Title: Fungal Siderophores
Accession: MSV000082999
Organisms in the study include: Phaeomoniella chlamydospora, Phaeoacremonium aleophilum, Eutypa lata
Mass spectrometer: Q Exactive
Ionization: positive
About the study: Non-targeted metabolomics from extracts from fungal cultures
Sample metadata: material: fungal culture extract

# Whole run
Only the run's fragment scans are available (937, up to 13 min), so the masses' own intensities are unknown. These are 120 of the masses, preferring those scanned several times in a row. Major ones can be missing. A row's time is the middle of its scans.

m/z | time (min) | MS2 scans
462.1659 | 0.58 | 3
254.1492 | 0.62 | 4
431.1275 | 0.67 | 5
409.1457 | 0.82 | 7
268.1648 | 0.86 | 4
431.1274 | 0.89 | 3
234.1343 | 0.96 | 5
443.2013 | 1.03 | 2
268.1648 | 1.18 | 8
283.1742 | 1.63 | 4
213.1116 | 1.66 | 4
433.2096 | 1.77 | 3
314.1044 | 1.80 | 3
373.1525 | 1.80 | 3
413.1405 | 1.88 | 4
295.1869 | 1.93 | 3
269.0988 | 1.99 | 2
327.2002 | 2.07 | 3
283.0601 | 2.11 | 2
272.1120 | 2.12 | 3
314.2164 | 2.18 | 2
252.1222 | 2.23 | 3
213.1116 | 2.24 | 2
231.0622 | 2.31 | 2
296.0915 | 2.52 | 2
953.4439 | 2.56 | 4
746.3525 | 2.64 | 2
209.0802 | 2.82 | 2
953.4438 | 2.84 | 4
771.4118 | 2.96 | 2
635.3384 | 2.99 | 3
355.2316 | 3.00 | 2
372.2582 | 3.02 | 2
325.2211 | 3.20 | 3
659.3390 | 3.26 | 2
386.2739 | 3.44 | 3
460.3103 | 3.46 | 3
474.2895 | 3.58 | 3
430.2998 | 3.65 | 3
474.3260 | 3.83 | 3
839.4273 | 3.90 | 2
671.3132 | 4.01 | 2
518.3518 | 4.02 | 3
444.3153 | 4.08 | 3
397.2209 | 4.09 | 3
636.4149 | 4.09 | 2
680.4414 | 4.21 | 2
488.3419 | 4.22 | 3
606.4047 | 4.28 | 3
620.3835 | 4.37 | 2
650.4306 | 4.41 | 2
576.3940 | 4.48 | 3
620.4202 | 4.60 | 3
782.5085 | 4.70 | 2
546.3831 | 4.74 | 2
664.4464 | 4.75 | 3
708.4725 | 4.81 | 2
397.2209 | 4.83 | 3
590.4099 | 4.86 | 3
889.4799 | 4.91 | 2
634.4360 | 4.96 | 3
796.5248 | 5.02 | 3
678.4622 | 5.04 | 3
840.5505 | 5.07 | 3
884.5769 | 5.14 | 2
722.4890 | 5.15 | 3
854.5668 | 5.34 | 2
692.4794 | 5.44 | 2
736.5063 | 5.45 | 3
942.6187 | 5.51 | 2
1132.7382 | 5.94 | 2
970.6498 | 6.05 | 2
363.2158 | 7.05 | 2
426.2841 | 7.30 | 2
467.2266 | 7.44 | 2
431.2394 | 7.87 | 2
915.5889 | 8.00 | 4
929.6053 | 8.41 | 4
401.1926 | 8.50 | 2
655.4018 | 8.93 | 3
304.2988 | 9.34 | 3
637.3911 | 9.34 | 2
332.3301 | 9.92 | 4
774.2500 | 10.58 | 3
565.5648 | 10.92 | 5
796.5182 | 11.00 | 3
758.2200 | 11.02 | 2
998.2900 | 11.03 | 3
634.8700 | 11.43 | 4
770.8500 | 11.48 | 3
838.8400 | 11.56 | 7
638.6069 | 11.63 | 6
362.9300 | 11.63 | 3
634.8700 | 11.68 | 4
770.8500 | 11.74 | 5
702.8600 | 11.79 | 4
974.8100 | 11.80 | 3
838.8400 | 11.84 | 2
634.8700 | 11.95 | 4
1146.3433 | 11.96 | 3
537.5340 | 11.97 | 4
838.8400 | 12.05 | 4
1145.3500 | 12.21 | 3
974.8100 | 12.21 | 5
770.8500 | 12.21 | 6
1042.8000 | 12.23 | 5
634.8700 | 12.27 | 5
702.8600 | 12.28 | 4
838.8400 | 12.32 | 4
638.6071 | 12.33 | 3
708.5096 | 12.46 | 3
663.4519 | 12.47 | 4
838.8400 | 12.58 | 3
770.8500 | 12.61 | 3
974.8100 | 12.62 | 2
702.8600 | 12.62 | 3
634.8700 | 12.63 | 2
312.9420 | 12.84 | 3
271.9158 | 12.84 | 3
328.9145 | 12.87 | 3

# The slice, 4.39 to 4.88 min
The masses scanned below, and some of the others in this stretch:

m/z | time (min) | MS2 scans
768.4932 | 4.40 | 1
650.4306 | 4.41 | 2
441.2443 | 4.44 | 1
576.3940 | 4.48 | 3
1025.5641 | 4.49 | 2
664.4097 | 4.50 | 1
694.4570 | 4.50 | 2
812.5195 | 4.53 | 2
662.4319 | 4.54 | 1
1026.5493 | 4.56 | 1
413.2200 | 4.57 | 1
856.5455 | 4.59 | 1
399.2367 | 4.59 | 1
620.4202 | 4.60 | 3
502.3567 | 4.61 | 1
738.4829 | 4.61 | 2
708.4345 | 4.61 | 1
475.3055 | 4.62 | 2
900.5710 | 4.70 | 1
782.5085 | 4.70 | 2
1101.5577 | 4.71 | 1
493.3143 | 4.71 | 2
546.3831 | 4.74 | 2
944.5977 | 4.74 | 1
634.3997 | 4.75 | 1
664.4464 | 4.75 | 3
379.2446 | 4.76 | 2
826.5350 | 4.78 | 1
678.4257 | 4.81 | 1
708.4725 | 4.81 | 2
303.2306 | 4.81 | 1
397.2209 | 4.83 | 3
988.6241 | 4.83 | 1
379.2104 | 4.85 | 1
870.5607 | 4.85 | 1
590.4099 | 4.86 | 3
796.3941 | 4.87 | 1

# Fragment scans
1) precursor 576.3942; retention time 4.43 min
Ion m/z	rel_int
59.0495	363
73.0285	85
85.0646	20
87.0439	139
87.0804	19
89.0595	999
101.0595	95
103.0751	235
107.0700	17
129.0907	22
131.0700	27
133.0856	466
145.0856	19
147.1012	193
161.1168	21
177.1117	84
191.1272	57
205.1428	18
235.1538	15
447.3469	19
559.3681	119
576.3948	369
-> C26H58NO12+; most likely C26H54O12 as [M+NH4]+. No structure assigned. Class: Organooxygen compounds.
Peak formulas, by exact mass:
m/z 576.3948 precursor
m/z 559.3681 C26H55O12+
m/z 191.1272 C9H19O4+
m/z 177.1117 C8H17O4+
m/z 147.1012 C7H15O3+
m/z 133.0856 C6H13O3+
m/z 103.0751 C5H11O2+
m/z 101.0595 C5H9O2+
m/z 89.0595 C4H9O2+
m/z 87.0439 C4H7O2+
m/z 73.0285 C3H5O2+
m/z 59.0495 C3H7O+
Structure candidates for C26H54O12 [M+NH4]+, most likely first:
COCCOCCOCCOCCOCCOCCOCCOCCOCCOCCOCCOC(C)C 21%
CCCOCCOCCOCCOCCOCCOCCOCCOCCOCCOCCOCCOC 9%
CCCOCCOCCOCCOCC(COCCOCCOCCOC)OCCOCCOCCOC 4%
none of these 66%

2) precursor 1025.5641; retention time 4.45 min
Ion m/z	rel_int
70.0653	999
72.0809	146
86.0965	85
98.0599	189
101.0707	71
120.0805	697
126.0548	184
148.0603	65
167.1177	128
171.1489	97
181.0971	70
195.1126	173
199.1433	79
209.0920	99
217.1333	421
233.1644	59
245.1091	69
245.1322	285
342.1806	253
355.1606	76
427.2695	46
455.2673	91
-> Ion formula probably C50H77N10O13+.
Peak formulas, by exact mass:
m/z 427.2695 C24H35N4O3+
m/z 355.1606 C15H23N4O6+
m/z 342.1806 C19H24N3O3+
m/z 245.1322 C19H17+
m/z 233.1644 C14H21N2O+
m/z 217.1333 C13H17N2O+
m/z 209.0920 C10H13N2O3+
m/z 199.1433 C10H19N2O2+
m/z 195.1126 C10H15N2O2+
m/z 181.0971 C9H13N2O2+
m/z 171.1489 C9H19N2O+
m/z 167.1177 C9H15N2O+
m/z 148.0603 C5H10NO4+
m/z 126.0548 C6H8NO2+
m/z 120.0805 C8H10N+
m/z 101.0707 C4H9N2O+
m/z 98.0599 C5H8NO+
m/z 86.0965 C5H12N+
m/z 72.0809 C4H10N+
m/z 70.0653 C4H8N+

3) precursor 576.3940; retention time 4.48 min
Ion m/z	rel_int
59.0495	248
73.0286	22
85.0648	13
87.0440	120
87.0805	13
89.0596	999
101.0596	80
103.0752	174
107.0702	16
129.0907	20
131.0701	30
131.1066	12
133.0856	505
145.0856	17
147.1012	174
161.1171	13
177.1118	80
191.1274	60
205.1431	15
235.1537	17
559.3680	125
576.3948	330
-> C26H58NO12+; most likely C26H54O12 as [M+NH4]+. No structure assigned. Class: Organooxygen compounds.
Peak formulas, by exact mass:
m/z 576.3948 precursor
m/z 559.3680 C26H55O12+
m/z 191.1274 C9H19O4+
m/z 177.1118 C8H17O4+
m/z 147.1012 C7H15O3+
m/z 133.0856 C6H13O3+
m/z 103.0752 C5H11O2+
m/z 101.0596 C5H9O2+
m/z 89.0596 C4H9O2+
m/z 87.0440 C4H7O2+
m/z 59.0495 C3H7O+
Structure candidates for C26H54O12 [M+NH4]+, most likely first:
COCCOCCOCCOCCOCCOCCOCCOCCOCCOCCOCCOC(C)C 21%
CCCOCCOCCOCCOCCOCCOCCOCCOCCOCCOCCOCCOC 9%
CCCOCCOCCOCCOCC(COCCOCCOCCOC)OCCOCCOCCOC 4%
none of these 66%

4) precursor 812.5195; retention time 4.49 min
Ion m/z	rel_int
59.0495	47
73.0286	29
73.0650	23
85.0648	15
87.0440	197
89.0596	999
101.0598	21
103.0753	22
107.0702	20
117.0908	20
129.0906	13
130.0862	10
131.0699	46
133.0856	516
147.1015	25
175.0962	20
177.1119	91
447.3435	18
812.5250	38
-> C36H78NO18+; most likely C36H74O18 as [M+NH4]+. No structure assigned. Class: Organooxygen compounds.
Peak formulas, by exact mass:
m/z 812.5250 precursor
m/z 177.1119 C8H17O4+
m/z 133.0856 C6H13O3+
m/z 131.0699 C6H11O3+
m/z 89.0596 C4H9O2+
m/z 87.0440 C4H7O2+
m/z 59.0495 C3H7O+

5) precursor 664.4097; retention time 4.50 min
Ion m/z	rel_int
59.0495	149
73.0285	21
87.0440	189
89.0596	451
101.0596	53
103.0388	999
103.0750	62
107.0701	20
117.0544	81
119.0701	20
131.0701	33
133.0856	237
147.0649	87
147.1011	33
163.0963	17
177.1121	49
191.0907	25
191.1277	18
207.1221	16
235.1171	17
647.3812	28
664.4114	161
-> C29H62NO15+; most likely C29H58O15 as [M+NH4]+. No structure assigned. Class: Carboxylic acids and derivatives.
Peak formulas, by exact mass:
m/z 664.4114 precursor
m/z 177.1121 C8H17O4+
m/z 147.0649 C6H11O4+
m/z 133.0856 C6H13O3+
m/z 117.0544 C5H9O3+
m/z 103.0750 C5H11O2+
m/z 103.0388 C4H7O3+
m/z 101.0596 C5H9O2+
m/z 89.0596 C4H9O2+
m/z 87.0440 C4H7O2+
m/z 59.0495 C3H7O+

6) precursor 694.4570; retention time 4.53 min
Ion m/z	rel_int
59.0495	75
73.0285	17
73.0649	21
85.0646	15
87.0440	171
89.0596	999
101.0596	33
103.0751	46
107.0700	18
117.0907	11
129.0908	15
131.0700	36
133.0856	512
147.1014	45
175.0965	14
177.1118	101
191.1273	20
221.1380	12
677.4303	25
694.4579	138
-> C31H68NO15+; most likely C31H64O15 as [M+NH4]+. No structure assigned. Class: Organooxygen compounds.
Peak formulas, by exact mass:
m/z 694.4579 precursor
m/z 177.1118 C8H17O4+
m/z 147.1014 C7H15O3+
m/z 133.0856 C6H13O3+
m/z 103.0751 C5H11O2+
m/z 89.0596 C4H9O2+
m/z 87.0440 C4H7O2+
m/z 59.0495 C3H7O+

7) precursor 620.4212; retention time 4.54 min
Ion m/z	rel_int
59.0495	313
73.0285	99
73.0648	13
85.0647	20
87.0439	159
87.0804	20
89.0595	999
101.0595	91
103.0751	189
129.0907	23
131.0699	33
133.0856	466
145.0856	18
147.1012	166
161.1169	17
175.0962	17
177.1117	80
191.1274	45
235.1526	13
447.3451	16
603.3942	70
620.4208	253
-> C28H62NO13+; most likely C28H58O13 as [M+NH4]+. No structure assigned. Class: Organooxygen compounds.
Peak formulas, by exact mass:
m/z 620.4208 precursor
m/z 603.3942 C28H59O13+
m/z 191.1274 C9H19O4+
m/z 177.1117 C8H17O4+
m/z 147.1012 C7H15O3+
m/z 133.0856 C6H13O3+
m/z 103.0751 C5H11O2+
m/z 101.0595 C5H9O2+
m/z 89.0595 C4H9O2+
m/z 87.0439 C4H7O2+
m/z 73.0285 C3H5O2+
m/z 59.0495 C3H7O+

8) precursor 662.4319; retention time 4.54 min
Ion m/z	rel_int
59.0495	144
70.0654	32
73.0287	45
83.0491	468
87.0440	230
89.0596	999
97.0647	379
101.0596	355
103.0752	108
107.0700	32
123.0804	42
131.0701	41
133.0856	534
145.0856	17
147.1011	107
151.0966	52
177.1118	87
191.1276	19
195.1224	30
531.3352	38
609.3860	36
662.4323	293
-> C30H64NO14+; most likely C30H60O14 as [M+NH4]+. No structure assigned. This scan alone may not settle the call.
Peak formulas, by exact mass:
m/z 662.4323 precursor
m/z 177.1118 C8H17O4+
m/z 151.0966 C6H15O4+
m/z 147.1011 C7H15O3+
m/z 133.0856 C6H13O3+
m/z 131.0701 C6H11O3+
m/z 123.0804 C8H11O+
m/z 103.0752 C5H11O2+
m/z 101.0596 C5H9O2+
m/z 97.0647 C6H9O+
m/z 89.0596 C4H9O2+
m/z 87.0440 C4H7O2+
m/z 83.0491 C5H7O+
m/z 73.0287 C3H5O2+
m/z 59.0495 C3H7O+

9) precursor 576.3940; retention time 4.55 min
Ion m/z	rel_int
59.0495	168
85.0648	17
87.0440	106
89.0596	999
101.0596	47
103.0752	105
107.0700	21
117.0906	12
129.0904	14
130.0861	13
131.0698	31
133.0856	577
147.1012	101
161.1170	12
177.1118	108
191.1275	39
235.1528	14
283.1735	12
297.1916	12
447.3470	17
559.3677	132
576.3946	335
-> C26H58NO12+; most likely C26H54O12 as [M+NH4]+. No structure assigned. Class: Organooxygen compounds.
Peak formulas, by exact mass:
m/z 576.3946 precursor
m/z 559.3677 C26H55O12+
m/z 177.1118 C8H17O4+
m/z 147.1012 C7H15O3+
m/z 133.0856 C6H13O3+
m/z 103.0752 C5H11O2+
m/z 101.0596 C5H9O2+
m/z 89.0596 C4H9O2+
m/z 87.0440 C4H7O2+
m/z 59.0495 C3H7O+
Structure candidates for C26H54O12 [M+NH4]+, most likely first:
COCCOCCOCCOCCOCCOCCOCCOCCOCCOCCOCCOC(C)C 21%
CCCOCCOCCOCCOCCOCCOCCOCCOCCOCCOCCOCCOC 9%
CCCOCCOCCOCCOCC(COCCOCCOCCOC)OCCOCCOCCOC 4%
none of these 66%

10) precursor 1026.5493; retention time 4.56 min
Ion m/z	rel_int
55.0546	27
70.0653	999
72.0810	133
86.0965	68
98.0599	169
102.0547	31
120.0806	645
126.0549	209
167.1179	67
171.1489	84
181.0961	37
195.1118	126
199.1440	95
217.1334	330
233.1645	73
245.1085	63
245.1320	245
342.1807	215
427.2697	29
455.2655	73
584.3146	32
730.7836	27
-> Fragments with one fitting formula: 171.1489 C9H19N2O+, 167.1179 C9H15N2O+, 126.0549 C6H8NO2+, 120.0806 C8H10N+, 98.0599 C5H8NO+, 86.0965 C5H12N+, 72.0810 C4H10N+, 70.0653 C4H8N+. Often a marker: 120.0806 (phenylalanine immonium), 70.0653 (proline immonium); isomers are possible.

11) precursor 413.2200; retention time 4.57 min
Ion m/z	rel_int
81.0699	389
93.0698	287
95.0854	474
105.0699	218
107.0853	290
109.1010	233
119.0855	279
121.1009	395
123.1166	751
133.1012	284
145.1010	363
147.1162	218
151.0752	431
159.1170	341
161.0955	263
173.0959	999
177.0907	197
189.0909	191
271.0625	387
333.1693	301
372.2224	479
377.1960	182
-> Fragments with one fitting formula: 159.1170 C12H15+, 151.0752 C9H11O2+, 147.1162 C11H15+, 145.1010 C11H13+, 133.1012 C10H13+, 123.1166 C9H15+, 121.1009 C9H13+, 119.0855 C9H11+, 109.1010 C8H13+, 107.0853 C8H11+, 105.0699 C8H9+, 95.0854 C7H11+, 93.0698 C7H9+, 81.0699 C6H9+.

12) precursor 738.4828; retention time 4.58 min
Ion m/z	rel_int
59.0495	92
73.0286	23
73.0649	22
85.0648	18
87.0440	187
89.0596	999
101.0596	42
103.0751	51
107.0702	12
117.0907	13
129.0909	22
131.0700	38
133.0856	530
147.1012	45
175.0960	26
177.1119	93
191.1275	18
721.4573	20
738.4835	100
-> C33H72NO16+; most likely C33H68O16 as [M+NH4]+. No structure assigned. Class: Organooxygen compounds.
Peak formulas, by exact mass:
m/z 738.4835 precursor
m/z 177.1119 C8H17O4+
m/z 147.1012 C7H15O3+
m/z 133.0856 C6H13O3+
m/z 103.0751 C5H11O2+
m/z 101.0596 C5H9O2+
m/z 89.0596 C4H9O2+
m/z 87.0440 C4H7O2+
m/z 59.0495 C3H7O+
Structure candidates for C33H68O16 [M+NH4]+, most likely first:
CCCOCCOCCOCCOCCOCCOCCOCCOCCOCCOCCOCCOCCOCCOCCOCCO 20%
none of these 80%

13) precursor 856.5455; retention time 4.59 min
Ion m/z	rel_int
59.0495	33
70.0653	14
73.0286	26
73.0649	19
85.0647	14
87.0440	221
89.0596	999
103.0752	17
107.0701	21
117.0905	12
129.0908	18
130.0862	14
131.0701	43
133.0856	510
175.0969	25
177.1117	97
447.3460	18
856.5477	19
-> Ion formula probably C38H82NO19+. Class: Organooxygen compounds.
Peak formulas, by exact mass:
m/z 856.5477 precursor
m/z 177.1117 C8H17O4+
m/z 133.0856 C6H13O3+
m/z 131.0701 C6H11O3+
m/z 89.0596 C4H9O2+
m/z 87.0440 C4H7O2+
Structure candidates for C38H78O19 [M+NH4]+, most likely first:
CCC(CO)(COCCOCCOCCOCCOCCOCCOCCOCCO)COCCOCCOCCOCCOCCOCCOCCOCCO (in silico) 8%
OCCOCCOCCOCCOCCOCCOCCOCCOCCCCOCCOCCOCCOCCOCCOCCOCCOCCOCCO 4%
none of these 88%

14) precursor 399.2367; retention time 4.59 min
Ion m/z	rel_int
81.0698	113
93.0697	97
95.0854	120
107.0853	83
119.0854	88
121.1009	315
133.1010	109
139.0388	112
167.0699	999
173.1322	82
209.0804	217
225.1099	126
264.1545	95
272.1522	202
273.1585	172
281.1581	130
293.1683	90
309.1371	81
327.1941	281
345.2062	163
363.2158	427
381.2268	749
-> Ion formula probably C21H35O7+.
Peak formulas, by exact mass:
m/z 381.2268 C21H33O6+
m/z 363.2158 C21H31O5+
m/z 345.2062 C21H29O4+
m/z 327.1941 C21H27O3+
m/z 281.1581 C12H25O7+
m/z 209.0804 C11H13O4+
m/z 173.1322 C13H17+
m/z 167.0699 C9H11O3+
m/z 139.0388 C7H7O3+
m/z 133.1010 C10H13+
m/z 121.1009 C9H13+
m/z 119.0854 C9H11+
m/z 107.0853 C8H11+
m/z 95.0854 C7H11+
m/z 93.0697 C7H9+
m/z 81.0698 C6H9+

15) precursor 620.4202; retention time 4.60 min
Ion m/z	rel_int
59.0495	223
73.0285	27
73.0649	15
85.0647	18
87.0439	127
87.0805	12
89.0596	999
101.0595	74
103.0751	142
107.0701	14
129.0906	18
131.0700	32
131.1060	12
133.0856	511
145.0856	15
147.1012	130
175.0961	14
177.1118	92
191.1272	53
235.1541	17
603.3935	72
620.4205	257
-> C28H62NO13+; most likely C28H58O13 as [M+NH4]+. No structure assigned. Class: Organooxygen compounds.
Peak formulas, by exact mass:
m/z 620.4205 precursor
m/z 603.3935 C28H59O13+
m/z 191.1272 C9H19O4+
m/z 177.1118 C8H17O4+
m/z 147.1012 C7H15O3+
m/z 133.0856 C6H13O3+
m/z 103.0751 C5H11O2+
m/z 101.0595 C5H9O2+
m/z 89.0596 C4H9O2+
m/z 87.0439 C4H7O2+
m/z 59.0495 C3H7O+

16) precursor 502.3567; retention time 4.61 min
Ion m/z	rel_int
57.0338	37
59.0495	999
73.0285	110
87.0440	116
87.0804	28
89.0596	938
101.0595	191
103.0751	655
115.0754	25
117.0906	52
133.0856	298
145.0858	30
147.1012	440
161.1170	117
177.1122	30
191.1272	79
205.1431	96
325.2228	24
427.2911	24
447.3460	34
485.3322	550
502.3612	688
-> Fragments with one fitting formula: 161.1170 C8H17O3+, 147.1012 C7H15O3+, 133.0856 C6H13O3+, 117.0906 C6H13O2+, 103.0751 C5H11O2+, 101.0595 C5H9O2+, 89.0596 C4H9O2+, 87.0440 C4H7O2+, 73.0285 C3H5O2+, 59.0495 C3H7O+. Often a marker: 133.0856 (polyethylene glycol unit), 89.0596 (polyethylene glycol unit); isomers are possible.

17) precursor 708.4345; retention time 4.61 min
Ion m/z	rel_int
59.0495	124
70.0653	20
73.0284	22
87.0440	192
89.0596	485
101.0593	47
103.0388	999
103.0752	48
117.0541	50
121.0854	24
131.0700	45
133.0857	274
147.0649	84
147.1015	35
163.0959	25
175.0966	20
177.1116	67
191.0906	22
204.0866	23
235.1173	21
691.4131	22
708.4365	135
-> C31H66NO16+; most likely C31H62O16 as [M+NH4]+. No structure assigned. Class: Carboxylic acids and derivatives.
Peak formulas, by exact mass:
m/z 708.4365 precursor
m/z 177.1116 C8H17O4+
m/z 147.0649 C6H11O4+
m/z 133.0857 C6H13O3+
m/z 131.0700 C6H11O3+
m/z 117.0541 C5H9O3+
m/z 103.0752 C5H11O2+
m/z 103.0388 C4H7O3+
m/z 101.0593 C5H9O2+
m/z 89.0596 C4H9O2+
m/z 87.0440 C4H7O2+
m/z 59.0495 C3H7O+

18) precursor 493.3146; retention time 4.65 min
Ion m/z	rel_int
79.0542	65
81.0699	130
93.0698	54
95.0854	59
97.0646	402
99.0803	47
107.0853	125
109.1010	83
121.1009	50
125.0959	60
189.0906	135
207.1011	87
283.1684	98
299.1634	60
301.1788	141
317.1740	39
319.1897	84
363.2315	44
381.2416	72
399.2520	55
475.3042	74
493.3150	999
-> The ion is C28H45O7+.
Peak formulas, by exact mass:
m/z 493.3150 precursor
m/z 475.3042 C28H43O6+
m/z 399.2520 C25H35O4+
m/z 381.2416 C25H33O3+
m/z 363.2315 C25H31O2+
m/z 319.1897 C19H27O4+
m/z 317.1740 C19H25O4+
m/z 301.1788 C19H25O3+
m/z 207.1011 C12H15O3+
m/z 189.0906 C12H13O2+
m/z 125.0959 C8H13O+
m/z 121.1009 C9H13+
m/z 109.1010 C8H13+
m/z 107.0853 C8H11+
m/z 99.0803 C6H11O+
m/z 97.0646 C6H9O+
m/z 95.0854 C7H11+
m/z 93.0698 C7H9+
m/z 81.0699 C6H9+
m/z 79.0542 C6H7+

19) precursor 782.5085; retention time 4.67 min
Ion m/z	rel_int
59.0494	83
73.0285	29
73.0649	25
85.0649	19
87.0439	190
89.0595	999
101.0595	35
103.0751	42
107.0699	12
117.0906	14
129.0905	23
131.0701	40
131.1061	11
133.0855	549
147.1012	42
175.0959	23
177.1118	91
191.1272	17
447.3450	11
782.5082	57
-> Ion formula probably C35H76NO17+.
Peak formulas, by exact mass:
m/z 782.5082 precursor
m/z 177.1118 C8H17O4+
m/z 147.1012 C7H15O3+
m/z 133.0855 C6H13O3+
m/z 103.0751 C5H11O2+
m/z 89.0595 C4H9O2+
m/z 87.0439 C4H7O2+
m/z 59.0494 C3H7O+

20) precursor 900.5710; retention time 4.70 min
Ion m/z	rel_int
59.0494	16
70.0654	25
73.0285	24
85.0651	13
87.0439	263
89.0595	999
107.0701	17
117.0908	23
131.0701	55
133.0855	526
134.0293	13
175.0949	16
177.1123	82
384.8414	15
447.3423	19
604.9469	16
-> Ion formula probably C40H86NO20+.
Peak formulas, by exact mass:
m/z 177.1123 C8H17O4+
m/z 133.0855 C6H13O3+
m/z 131.0701 C6H11O3+
m/z 89.0595 C4H9O2+
m/z 87.0439 C4H7O2+

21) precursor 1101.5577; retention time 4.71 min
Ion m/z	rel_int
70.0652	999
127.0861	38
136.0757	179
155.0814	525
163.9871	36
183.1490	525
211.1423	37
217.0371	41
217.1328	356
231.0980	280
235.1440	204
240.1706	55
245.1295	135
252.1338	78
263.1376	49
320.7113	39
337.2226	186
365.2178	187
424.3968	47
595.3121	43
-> Fragments with one fitting formula: 155.0814 C7H11N2O2+, 136.0757 C8H10NO+, 70.0652 C4H8N+. Often a marker: 136.0757 (tyrosine immonium), 70.0652 (proline immonium); isomers are possible.

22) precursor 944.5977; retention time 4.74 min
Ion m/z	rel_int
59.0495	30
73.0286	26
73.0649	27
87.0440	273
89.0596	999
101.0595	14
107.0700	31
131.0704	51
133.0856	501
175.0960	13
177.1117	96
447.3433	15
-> Ion formula probably C42H90NO21+.
Peak formulas, by exact mass:
m/z 177.1117 C8H17O4+
m/z 133.0856 C6H13O3+
m/z 131.0704 C6H11O3+
m/z 89.0596 C4H9O2+
m/z 87.0440 C4H7O2+

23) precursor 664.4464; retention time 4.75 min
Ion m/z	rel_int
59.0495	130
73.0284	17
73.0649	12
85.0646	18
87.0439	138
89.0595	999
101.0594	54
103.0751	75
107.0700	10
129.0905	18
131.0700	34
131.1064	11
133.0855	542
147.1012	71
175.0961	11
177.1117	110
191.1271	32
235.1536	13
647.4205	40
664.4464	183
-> C30H66NO14+; most likely C30H62O14 as [M+NH4]+. No structure assigned. Class: Organooxygen compounds.
Peak formulas, by exact mass:
m/z 664.4464 precursor
m/z 647.4205 C30H63O14+
m/z 177.1117 C8H17O4+
m/z 147.1012 C7H15O3+
m/z 133.0855 C6H13O3+
m/z 103.0751 C5H11O2+
m/z 101.0594 C5H9O2+
m/z 89.0595 C4H9O2+
m/z 87.0439 C4H7O2+
m/z 59.0495 C3H7O+

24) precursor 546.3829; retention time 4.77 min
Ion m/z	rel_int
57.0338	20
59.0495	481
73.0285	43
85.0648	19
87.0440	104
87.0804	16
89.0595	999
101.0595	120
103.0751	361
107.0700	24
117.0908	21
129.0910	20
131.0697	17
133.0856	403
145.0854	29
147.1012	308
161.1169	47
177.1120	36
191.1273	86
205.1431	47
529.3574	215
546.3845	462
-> Ion formula probably C25H56NO11+. Class: Organooxygen compounds.
Peak formulas, by exact mass:
m/z 546.3845 precursor
m/z 529.3574 C25H53O11+
m/z 205.1431 C10H21O4+
m/z 191.1273 C9H19O4+
m/z 161.1169 C8H17O3+
m/z 147.1012 C7H15O3+
m/z 133.0856 C6H13O3+
m/z 103.0751 C5H11O2+
m/z 101.0595 C5H9O2+
m/z 89.0595 C4H9O2+
m/z 87.0440 C4H7O2+
m/z 73.0285 C3H5O2+
m/z 59.0495 C3H7O+
Structure candidates for C25H52O11 [M+NH4]+, most likely first:
CCCCOCCOCCOCCOCCOCCOCCOCCOCCOCCOCCOC 24%
none of these 76%

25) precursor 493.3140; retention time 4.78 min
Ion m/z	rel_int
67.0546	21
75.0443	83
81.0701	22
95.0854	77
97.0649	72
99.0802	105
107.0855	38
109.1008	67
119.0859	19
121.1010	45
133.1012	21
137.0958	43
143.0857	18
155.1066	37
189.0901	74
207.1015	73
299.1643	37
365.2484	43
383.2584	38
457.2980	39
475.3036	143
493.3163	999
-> Ion formula probably C28H45O7+.
Peak formulas, by exact mass:
m/z 493.3163 precursor
m/z 475.3036 C28H43O6+
m/z 383.2584 C25H35O3+
m/z 207.1015 C12H15O3+
m/z 189.0901 C12H13O2+
m/z 155.1066 C9H15O2+
m/z 143.0857 C11H11+
m/z 137.0958 C9H13O+
m/z 133.1012 C10H13+
m/z 121.1010 C9H13+
m/z 119.0859 C9H11+
m/z 109.1008 C8H13+
m/z 107.0855 C8H11+
m/z 99.0802 C6H11O+
m/z 97.0649 C6H9O+
m/z 95.0854 C7H11+
m/z 81.0701 C6H9+
m/z 75.0443 C3H7O2+
m/z 67.0546 C5H7+

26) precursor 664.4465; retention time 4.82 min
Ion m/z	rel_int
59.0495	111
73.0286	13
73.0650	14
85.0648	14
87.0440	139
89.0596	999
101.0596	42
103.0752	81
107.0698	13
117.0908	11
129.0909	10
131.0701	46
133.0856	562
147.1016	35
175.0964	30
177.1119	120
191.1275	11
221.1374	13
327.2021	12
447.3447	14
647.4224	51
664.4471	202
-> C30H66NO14+; most likely C30H62O14 as [M+NH4]+. No structure assigned. Class: Organooxygen compounds.
Peak formulas, by exact mass:
m/z 664.4471 precursor
m/z 177.1119 C8H17O4+
m/z 133.0856 C6H13O3+
m/z 131.0701 C6H11O3+
m/z 103.0752 C5H11O2+
m/z 101.0596 C5H9O2+
m/z 89.0596 C4H9O2+
m/z 87.0440 C4H7O2+
m/z 59.0495 C3H7O+

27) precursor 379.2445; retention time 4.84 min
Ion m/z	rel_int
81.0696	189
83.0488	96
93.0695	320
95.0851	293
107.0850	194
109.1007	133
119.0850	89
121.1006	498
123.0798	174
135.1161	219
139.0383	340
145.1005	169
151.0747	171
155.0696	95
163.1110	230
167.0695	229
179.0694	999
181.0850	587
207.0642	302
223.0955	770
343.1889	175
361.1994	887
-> Fragments with one fitting formula: 163.1110 C11H15O+, 155.0696 C8H11O3+, 145.1005 C11H13+, 139.0383 C7H7O3+, 135.1161 C10H15+, 123.0798 C8H11O+, 121.1006 C9H13+, 119.0850 C9H11+, 109.1007 C8H13+, 107.0850 C8H11+, 95.0851 C7H11+, 93.0695 C7H9+, 83.0488 C5H7O+, 81.0696 C6H9+.

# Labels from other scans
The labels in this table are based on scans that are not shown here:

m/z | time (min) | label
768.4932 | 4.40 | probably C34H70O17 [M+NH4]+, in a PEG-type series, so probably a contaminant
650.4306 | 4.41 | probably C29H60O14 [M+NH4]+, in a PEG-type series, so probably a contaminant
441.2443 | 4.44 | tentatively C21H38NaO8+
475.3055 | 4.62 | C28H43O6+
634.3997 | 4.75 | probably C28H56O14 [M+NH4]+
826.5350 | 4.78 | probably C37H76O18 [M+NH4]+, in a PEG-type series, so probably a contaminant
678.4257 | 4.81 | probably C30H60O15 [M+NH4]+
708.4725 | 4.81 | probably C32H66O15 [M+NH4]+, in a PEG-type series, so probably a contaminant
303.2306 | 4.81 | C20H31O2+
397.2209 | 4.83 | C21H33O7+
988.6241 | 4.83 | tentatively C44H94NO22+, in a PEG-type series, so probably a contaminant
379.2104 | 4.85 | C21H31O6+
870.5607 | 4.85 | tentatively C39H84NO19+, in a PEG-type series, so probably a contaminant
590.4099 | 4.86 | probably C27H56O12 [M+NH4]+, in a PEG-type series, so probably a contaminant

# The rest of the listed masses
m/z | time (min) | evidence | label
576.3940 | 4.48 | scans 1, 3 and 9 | probably C26H54O12 [M+NH4]+, in a PEG-type series, so probably a contaminant
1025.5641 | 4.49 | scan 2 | tentatively C50H77N10O13+
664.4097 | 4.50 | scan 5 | probably C29H58O15 [M+NH4]+, in a PEG-type series, so probably a contaminant
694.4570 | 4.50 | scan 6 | probably C31H64O15 [M+NH4]+, in a PEG-type series, so probably a contaminant
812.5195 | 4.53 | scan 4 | probably C36H74O18 [M+NH4]+, in a PEG-type series, so probably a contaminant
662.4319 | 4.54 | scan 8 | probably C30H60O14 [M+NH4]+
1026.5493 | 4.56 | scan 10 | no label
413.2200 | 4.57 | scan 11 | no label
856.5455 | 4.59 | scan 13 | tentatively C38H82NO19+, in a PEG-type series, so probably a contaminant
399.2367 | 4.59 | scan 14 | tentatively C21H35O7+
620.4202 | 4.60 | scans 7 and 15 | probably C28H58O13 [M+NH4]+, in a PEG-type series, so probably a contaminant
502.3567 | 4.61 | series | probably a PEG-type polymer or detergent, one of a series 44.026 Da apart in neutral mass
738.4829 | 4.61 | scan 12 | probably C33H68O16 [M+NH4]+, in a PEG-type series, so probably a contaminant
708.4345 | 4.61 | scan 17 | probably C31H62O16 [M+NH4]+, in a PEG-type series, so probably a contaminant
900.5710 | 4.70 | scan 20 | tentatively C40H86NO20+, in a PEG-type series, so probably a contaminant
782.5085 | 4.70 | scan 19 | tentatively C35H76NO17+, in a PEG-type series, so probably a contaminant
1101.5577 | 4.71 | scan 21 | no label
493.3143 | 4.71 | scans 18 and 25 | C28H45O7+
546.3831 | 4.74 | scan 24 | tentatively C25H56NO11+, in a PEG-type series, so probably a contaminant
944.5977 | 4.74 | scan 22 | tentatively C42H90NO21+, in a PEG-type series, so probably a contaminant
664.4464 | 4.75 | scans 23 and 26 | probably C30H62O14 [M+NH4]+, in a PEG-type series, so probably a contaminant
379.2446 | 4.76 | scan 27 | no label
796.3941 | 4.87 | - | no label